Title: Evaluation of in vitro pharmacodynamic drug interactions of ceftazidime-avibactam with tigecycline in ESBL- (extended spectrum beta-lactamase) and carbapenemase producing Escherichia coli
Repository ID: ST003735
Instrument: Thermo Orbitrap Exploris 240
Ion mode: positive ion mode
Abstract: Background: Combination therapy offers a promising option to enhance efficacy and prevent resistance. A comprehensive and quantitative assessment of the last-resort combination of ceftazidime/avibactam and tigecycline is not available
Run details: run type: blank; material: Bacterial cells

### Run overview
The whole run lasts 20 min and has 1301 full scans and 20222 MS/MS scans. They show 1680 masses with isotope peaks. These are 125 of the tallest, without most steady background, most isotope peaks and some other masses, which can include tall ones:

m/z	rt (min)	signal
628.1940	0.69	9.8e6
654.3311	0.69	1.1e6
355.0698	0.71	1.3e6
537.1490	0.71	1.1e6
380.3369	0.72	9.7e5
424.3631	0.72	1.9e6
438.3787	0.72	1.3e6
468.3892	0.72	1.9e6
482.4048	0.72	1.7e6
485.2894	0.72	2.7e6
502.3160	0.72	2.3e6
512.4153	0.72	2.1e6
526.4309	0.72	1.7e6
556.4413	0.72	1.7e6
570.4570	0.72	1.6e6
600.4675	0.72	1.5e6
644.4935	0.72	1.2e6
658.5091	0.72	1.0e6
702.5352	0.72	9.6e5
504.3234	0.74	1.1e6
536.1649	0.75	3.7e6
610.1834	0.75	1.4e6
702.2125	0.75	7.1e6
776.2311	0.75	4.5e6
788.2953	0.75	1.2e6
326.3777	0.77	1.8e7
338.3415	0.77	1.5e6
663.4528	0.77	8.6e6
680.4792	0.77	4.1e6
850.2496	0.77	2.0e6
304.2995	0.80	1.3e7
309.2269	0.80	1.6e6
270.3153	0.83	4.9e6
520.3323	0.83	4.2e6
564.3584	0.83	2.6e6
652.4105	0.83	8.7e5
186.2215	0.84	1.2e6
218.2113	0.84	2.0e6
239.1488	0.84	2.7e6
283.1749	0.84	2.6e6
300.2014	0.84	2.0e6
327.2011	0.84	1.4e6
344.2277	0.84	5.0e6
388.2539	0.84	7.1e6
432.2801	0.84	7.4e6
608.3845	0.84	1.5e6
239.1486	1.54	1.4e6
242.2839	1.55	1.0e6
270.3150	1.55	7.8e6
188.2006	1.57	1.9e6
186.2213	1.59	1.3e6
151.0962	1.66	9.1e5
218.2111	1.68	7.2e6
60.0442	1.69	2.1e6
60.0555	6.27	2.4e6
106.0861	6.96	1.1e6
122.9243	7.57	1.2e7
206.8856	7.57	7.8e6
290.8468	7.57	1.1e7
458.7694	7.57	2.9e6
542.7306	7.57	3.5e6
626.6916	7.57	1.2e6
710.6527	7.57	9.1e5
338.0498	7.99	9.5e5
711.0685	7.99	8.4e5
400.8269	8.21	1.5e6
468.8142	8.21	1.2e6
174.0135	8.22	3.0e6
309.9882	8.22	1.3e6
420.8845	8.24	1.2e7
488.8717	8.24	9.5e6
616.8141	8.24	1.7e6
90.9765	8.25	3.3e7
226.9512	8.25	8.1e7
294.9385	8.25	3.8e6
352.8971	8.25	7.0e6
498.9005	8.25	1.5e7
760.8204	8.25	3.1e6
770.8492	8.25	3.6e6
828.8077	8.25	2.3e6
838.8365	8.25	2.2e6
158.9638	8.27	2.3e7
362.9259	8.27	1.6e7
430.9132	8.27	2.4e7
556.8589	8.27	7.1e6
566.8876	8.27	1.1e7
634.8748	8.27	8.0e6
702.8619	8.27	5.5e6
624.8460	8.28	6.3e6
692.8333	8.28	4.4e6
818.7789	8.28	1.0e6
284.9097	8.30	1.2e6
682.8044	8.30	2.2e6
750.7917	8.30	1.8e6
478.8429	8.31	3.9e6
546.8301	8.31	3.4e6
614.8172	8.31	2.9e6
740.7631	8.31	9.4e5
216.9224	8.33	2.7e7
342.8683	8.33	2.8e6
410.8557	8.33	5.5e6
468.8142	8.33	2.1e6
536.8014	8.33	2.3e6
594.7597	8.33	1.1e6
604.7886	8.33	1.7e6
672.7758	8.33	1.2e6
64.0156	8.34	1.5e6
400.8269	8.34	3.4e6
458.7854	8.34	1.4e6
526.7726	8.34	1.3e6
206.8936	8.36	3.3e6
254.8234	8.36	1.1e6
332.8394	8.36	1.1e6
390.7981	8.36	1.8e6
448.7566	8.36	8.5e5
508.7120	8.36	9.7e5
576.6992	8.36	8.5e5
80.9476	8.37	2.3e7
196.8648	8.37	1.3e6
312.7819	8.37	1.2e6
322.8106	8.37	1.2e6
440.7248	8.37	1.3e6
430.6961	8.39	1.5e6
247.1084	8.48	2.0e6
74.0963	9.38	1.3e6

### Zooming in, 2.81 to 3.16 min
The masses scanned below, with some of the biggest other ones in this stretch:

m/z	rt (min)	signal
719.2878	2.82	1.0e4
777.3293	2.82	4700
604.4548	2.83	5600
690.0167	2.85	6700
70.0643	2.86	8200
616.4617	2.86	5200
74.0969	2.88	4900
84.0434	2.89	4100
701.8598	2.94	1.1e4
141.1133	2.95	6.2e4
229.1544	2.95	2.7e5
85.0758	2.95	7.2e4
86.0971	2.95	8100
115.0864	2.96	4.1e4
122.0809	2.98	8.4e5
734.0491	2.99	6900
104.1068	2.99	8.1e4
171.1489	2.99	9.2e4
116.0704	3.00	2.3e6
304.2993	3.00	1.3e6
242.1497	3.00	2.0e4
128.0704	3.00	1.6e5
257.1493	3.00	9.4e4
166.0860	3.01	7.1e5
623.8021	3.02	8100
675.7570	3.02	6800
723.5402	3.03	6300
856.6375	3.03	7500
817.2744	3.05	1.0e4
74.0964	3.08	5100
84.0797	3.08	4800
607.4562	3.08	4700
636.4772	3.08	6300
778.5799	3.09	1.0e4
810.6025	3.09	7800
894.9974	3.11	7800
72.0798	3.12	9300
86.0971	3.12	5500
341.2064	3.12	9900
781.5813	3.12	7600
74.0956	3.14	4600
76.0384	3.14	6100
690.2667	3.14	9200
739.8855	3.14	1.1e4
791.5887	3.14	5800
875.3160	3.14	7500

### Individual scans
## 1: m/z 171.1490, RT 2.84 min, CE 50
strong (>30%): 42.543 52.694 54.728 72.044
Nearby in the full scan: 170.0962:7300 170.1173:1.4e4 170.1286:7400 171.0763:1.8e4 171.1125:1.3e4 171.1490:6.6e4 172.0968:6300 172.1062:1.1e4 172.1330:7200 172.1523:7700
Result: The ion is C9H19N2O+. This scan alone may not settle the call. Some main peaks are unassigned, so the spectrum may be mixed.

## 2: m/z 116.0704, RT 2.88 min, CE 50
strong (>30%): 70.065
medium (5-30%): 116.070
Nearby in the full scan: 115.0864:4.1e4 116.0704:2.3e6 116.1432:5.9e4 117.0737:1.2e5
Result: Tentatively Proline, O=C(O)C1CCCN1 or a related isomer (C5H9NO2, [M+H]+).
Assigned peaks: 70.065 C4H8N+ (CH2O2 lost); 116.070 precursor
Candidates for C5H9NO2 [M+H]+, with the chance of each: Proline, O=C(O)C1CCCN1, p=45%; not listed, p=55%

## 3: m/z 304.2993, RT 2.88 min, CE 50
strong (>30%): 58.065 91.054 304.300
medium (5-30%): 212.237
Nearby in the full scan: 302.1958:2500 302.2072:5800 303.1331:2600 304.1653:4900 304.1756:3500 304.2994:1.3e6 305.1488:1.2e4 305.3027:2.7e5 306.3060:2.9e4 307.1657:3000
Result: [M]+ of C21H38N: Benzododecinium, CCCCCCCCCCCC[N+](C)(C)Cc1ccccc1, or an isomer much like it.
Assigned peaks: 58.065 C3H8N+; 91.054 C7H7+; 212.237 C14H30N+ (C7H8 lost); 304.300 precursor

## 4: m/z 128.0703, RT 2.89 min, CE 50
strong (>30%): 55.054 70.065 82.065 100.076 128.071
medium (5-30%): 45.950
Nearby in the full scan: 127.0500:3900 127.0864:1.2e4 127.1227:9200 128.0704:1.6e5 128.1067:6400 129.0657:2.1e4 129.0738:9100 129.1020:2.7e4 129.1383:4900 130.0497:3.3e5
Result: C6H10NO2+; most likely C6H9NO2 as [M+H]+. No structure assigned.
Assigned peaks: 55.054 C4H7+ (C2H3NO2 lost); 70.065 C4H8N+ (C2H2O2 lost); 82.065 C5H8N+ (CH2O2 lost); 100.076 C5H10NO+ (CO lost); 128.071 precursor

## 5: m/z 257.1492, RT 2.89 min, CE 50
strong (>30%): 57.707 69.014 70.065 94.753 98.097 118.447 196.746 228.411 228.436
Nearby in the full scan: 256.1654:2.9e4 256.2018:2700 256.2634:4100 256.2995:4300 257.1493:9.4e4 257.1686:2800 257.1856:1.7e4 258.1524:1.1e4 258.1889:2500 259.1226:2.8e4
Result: The ion is C12H21N2O4+. This scan alone may not settle the call. Some main peaks are unassigned, so the spectrum may be mixed.

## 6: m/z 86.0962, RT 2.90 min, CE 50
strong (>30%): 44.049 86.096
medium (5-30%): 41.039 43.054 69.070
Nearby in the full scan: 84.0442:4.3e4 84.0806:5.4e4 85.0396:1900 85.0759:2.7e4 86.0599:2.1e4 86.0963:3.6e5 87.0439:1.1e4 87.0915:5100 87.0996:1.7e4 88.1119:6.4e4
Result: The ion is C5H12N+. Possibly formed in the source.
Assigned peaks: 41.039 C3H5+ (C2H7N lost); 43.054 C3H7+ (C2H5N lost); 44.049 C2H6N+ (C3H6 lost); 69.070 C5H9+ (NH3 lost); 86.096 precursor

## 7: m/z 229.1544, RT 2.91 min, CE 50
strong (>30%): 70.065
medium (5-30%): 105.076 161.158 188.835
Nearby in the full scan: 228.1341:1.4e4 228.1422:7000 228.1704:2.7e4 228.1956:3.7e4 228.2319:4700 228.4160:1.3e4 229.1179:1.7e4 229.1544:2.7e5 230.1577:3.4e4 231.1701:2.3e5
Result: The ion is C11H21N2O3+.
Assigned peaks: 70.065 C4H8N+

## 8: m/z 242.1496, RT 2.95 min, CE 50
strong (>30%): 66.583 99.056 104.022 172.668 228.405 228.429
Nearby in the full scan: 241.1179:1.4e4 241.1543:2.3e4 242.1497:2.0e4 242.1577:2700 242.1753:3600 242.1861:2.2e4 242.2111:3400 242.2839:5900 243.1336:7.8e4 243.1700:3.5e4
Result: Best ion formula, uncertain: C11H20N3O3+. This ion alone may not settle the call. Some main peaks are unassigned, so the spectrum may be mixed. The spectrum may be mixed.

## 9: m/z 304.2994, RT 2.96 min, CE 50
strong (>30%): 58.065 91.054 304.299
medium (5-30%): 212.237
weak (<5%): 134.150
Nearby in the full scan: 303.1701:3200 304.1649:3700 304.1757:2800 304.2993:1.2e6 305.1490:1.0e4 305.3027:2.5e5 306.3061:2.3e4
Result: [M]+ of C21H38N: Benzododecinium, CCCCCCCCCCCC[N+](C)(C)Cc1ccccc1, or an isomer much like it.
Assigned peaks: 58.065 C3H8N+; 91.054 C7H7+; 212.237 C14H30N+ (C7H8 lost); 304.299 precursor

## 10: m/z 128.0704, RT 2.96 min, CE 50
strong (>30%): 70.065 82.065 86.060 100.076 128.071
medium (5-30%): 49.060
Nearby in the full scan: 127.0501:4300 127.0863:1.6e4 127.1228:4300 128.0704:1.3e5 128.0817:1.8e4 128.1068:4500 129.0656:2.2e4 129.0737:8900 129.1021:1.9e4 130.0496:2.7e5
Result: C6H10NO2+; most likely C6H9NO2 as [M+H]+. No structure assigned.
Assigned peaks: 70.065 C4H8N+ (C2H2O2 lost); 82.065 C5H8N+ (CH2O2 lost); 86.060 C4H8NO+ (C2H2O lost); 100.076 C5H10NO+ (CO lost); 128.071 precursor

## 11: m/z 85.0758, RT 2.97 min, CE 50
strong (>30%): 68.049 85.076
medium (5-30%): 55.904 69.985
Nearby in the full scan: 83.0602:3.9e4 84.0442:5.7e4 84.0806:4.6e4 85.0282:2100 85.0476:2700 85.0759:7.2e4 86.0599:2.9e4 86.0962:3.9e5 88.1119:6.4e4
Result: C4H9N2+; most likely C4H8N2 as [M+H]+. No structure assigned.

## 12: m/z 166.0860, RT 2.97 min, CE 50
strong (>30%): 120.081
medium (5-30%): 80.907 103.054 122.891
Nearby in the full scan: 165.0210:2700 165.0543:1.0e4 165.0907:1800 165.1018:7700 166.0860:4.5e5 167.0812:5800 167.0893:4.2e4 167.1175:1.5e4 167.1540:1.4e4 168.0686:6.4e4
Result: C9H12NO2+; most likely C9H11NO2 as [M+H]+. No structure assigned.
Assigned peaks: 103.054 C8H7+ (CH5NO2 lost); 120.081 C8H10N+ (CH2O2 lost)
Candidates for C9H11NO2 [M+H]+, with the chance of each: Phenylalanine, NC(Cc1ccccc1)C(=O)O, p=26%; Atrolactamide, CC(O)(C(N)=O)c1ccccc1, p=3%; not listed, p=71%

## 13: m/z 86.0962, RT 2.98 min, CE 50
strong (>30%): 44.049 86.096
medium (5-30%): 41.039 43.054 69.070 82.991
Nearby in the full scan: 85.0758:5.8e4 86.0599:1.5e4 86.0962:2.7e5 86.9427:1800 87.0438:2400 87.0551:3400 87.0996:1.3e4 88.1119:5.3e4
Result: The ion is C5H12N+. Possibly formed in the source.
Assigned peaks: 41.039 C3H5+ (C2H7N lost); 43.054 C3H7+ (C2H5N lost); 44.049 C2H6N+ (C3H6 lost); 69.070 C5H9+ (NH3 lost); 86.096 precursor

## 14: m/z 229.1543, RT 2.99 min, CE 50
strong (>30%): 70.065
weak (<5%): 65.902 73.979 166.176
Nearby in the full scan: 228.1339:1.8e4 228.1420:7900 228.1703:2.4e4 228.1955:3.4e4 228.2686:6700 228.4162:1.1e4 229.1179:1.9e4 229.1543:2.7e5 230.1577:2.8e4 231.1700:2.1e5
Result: The ion is C11H21N2O3+.
Assigned peaks: 70.065 C4H8N+

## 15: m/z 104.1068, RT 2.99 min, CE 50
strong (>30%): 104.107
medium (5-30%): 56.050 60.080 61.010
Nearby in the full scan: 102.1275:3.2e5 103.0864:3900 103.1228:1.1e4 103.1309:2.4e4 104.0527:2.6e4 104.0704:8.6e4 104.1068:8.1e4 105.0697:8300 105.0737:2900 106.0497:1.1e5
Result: The ion is C5H14NO+.
Assigned peaks: 56.050 C3H6N+; 60.080 C3H10N+ (C2H4O lost); 104.107 precursor

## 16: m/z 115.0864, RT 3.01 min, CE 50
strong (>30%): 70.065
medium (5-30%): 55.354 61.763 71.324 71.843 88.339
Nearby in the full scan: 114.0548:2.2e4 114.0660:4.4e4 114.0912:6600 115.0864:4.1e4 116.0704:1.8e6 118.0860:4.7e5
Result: The ion is C5H11N2O+. This scan alone may not settle the call. Some main peaks are unassigned, so the spectrum may be mixed.

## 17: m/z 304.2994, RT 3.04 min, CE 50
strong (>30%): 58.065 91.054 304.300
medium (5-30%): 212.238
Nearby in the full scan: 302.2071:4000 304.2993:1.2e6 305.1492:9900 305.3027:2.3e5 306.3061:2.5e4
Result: The ion is C21H38N+. Likely class: Benzene and substituted derivatives.
Assigned peaks: 58.065 C3H8N+; 91.054 C7H7+; 212.238 C14H30N+ (C7H8 lost); 304.300 precursor

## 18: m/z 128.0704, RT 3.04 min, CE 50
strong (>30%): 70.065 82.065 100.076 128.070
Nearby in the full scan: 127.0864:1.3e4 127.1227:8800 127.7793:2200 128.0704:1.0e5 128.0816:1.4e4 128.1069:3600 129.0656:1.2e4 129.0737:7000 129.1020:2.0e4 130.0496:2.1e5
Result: The ion is C6H10NO2+.
Assigned peaks: 70.065 C4H8N+ (C2H2O2 lost); 82.065 C5H8N+ (CH2O2 lost); 100.076 C5H10NO+ (CO lost); 128.070 precursor
Candidates for C6H9NO2 [M+H]+, with the chance of each: 5,6,7,7a-tetrahydro-3H-pyrrolo[1,2-c][1,3]oxazol-1-one, O=C1OCN2CCCC12, p=21%; not listed, p=79%

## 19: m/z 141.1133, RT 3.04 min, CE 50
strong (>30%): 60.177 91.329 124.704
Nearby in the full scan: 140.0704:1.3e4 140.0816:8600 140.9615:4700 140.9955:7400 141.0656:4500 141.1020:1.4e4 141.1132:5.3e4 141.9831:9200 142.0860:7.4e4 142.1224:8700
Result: The ion is C6H13N4+. This scan alone may not settle the call. Some main peaks are unassigned, so the spectrum may be mixed.

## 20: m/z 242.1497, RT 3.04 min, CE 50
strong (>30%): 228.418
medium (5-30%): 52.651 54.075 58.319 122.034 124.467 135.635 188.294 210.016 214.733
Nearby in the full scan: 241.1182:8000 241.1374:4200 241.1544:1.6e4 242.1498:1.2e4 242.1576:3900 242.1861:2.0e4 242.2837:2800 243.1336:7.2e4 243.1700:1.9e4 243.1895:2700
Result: Best ion formula, uncertain: C11H20N3O3+. This ion alone may not settle the call. Some main peaks are unassigned, so the spectrum may be mixed. The spectrum may be mixed.

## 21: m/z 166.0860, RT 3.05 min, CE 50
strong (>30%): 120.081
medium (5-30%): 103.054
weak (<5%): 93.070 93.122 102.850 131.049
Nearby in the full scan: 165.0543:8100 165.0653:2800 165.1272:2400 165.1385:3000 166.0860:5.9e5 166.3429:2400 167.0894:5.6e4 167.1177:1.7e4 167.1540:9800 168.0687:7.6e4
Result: [M+H]+ of C9H11NO2: Phenylalanine, NC(Cc1ccccc1)C(=O)O.
Assigned peaks: 103.054 C8H7+ (CH5NO2 lost); 120.081 C8H10N+ phenylalanine immonium; 131.049 C9H7O+ (H2O + NH3 lost)
Candidates for C9H11NO2 [M+H]+, with the chance of each: Phenylalanine, NC(Cc1ccccc1)C(=O)O, p=94%; not listed, p=6%

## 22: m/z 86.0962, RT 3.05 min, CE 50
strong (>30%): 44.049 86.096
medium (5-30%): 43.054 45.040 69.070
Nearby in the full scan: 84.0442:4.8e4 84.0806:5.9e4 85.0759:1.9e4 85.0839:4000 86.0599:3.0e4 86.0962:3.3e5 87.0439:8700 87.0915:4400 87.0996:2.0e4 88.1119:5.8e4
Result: The ion is C5H12N+. Possibly formed in the source.
Assigned peaks: 43.054 C3H7+ (C2H5N lost); 44.049 C2H6N+ (C3H6 lost); 69.070 C5H9+ (NH3 lost); 86.096 precursor

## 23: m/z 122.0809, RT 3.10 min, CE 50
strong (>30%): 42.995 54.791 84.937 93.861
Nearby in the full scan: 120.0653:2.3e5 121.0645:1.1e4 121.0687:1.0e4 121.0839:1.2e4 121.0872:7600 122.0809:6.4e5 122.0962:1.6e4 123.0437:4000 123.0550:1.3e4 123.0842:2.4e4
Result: Best ion formula, uncertain: C4H12NO3+. Some main peaks are unassigned, so the spectrum may be mixed.

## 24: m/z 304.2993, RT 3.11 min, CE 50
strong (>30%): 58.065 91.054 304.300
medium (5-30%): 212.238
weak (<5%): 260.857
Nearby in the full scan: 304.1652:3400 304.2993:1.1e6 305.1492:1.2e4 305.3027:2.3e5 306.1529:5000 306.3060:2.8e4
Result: [M]+ of C21H38N: Benzododecinium, CCCCCCCCCCCC[N+](C)(C)Cc1ccccc1, or an isomer much like it.
Assigned peaks: 58.065 C3H8N+; 91.054 C7H7+; 212.238 C14H30N+ (C7H8 lost); 304.300 precursor

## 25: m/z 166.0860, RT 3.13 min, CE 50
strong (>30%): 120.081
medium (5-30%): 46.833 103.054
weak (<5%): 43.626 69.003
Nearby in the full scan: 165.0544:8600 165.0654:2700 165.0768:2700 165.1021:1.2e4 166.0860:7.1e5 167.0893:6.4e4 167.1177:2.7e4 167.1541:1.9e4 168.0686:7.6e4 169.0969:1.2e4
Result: C9H12NO2+; most likely C9H11NO2 as [M+H]+. No structure assigned.
Assigned peaks: 103.054 C8H7+ (CH5NO2 lost); 120.081 C8H10N+ (CH2O2 lost)
Candidates for C9H11NO2 [M+H]+, with the chance of each: Phenylalanine, NC(Cc1ccccc1)C(=O)O, p=26%; not listed, p=74%

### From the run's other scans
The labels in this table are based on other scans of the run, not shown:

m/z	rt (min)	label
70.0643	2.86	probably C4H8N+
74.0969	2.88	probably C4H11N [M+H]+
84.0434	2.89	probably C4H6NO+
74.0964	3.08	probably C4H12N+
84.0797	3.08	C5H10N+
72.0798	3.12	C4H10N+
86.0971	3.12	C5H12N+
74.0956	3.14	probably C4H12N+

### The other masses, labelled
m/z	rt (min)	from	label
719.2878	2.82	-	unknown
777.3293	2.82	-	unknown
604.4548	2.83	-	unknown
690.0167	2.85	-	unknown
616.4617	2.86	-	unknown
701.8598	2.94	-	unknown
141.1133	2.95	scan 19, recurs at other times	probably C6H13N4+ (the spectrum may be mixed) (perhaps background, or a peak's tail)
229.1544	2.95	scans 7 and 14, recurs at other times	C11H21N2O3+ (perhaps background, or a peak's tail)
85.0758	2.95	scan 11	probably C4H8N2 [M+H]+
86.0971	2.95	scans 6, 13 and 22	C5H12N+
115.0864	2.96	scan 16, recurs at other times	probably C5H11N2O+ (the spectrum may be mixed) (perhaps background, or a peak's tail)
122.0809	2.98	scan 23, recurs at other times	tentatively C4H12NO3+ (the spectrum may be mixed) (perhaps background, or a peak's tail)
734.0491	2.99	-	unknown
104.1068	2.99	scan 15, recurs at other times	C5H14NO+ (perhaps background, or a peak's tail)
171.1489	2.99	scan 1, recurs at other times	probably C9H19N2O+ (the spectrum may be mixed) (perhaps background, or a peak's tail)
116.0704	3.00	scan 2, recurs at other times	tentatively Proline or an isomer, C5H9NO2 [M+H]+ (perhaps background, or a peak's tail)
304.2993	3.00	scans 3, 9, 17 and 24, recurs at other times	Benzododecinium or an isomer, C21H38N [M]+, usually a lab contaminant (perhaps background, or a peak's tail)
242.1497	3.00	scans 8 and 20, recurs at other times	tentatively C11H20N3O3+ (the spectrum may be mixed) (perhaps background, or a peak's tail)
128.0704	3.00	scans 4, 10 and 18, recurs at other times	probably C6H9NO2 [M+H]+ (perhaps background, or a peak's tail)
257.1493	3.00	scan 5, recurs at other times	probably C12H21N2O4+ (the spectrum may be mixed) (perhaps background, or a peak's tail)
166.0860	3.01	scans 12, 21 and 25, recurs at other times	Phenylalanine, C9H11NO2 [M+H]+ (perhaps background, or a peak's tail)
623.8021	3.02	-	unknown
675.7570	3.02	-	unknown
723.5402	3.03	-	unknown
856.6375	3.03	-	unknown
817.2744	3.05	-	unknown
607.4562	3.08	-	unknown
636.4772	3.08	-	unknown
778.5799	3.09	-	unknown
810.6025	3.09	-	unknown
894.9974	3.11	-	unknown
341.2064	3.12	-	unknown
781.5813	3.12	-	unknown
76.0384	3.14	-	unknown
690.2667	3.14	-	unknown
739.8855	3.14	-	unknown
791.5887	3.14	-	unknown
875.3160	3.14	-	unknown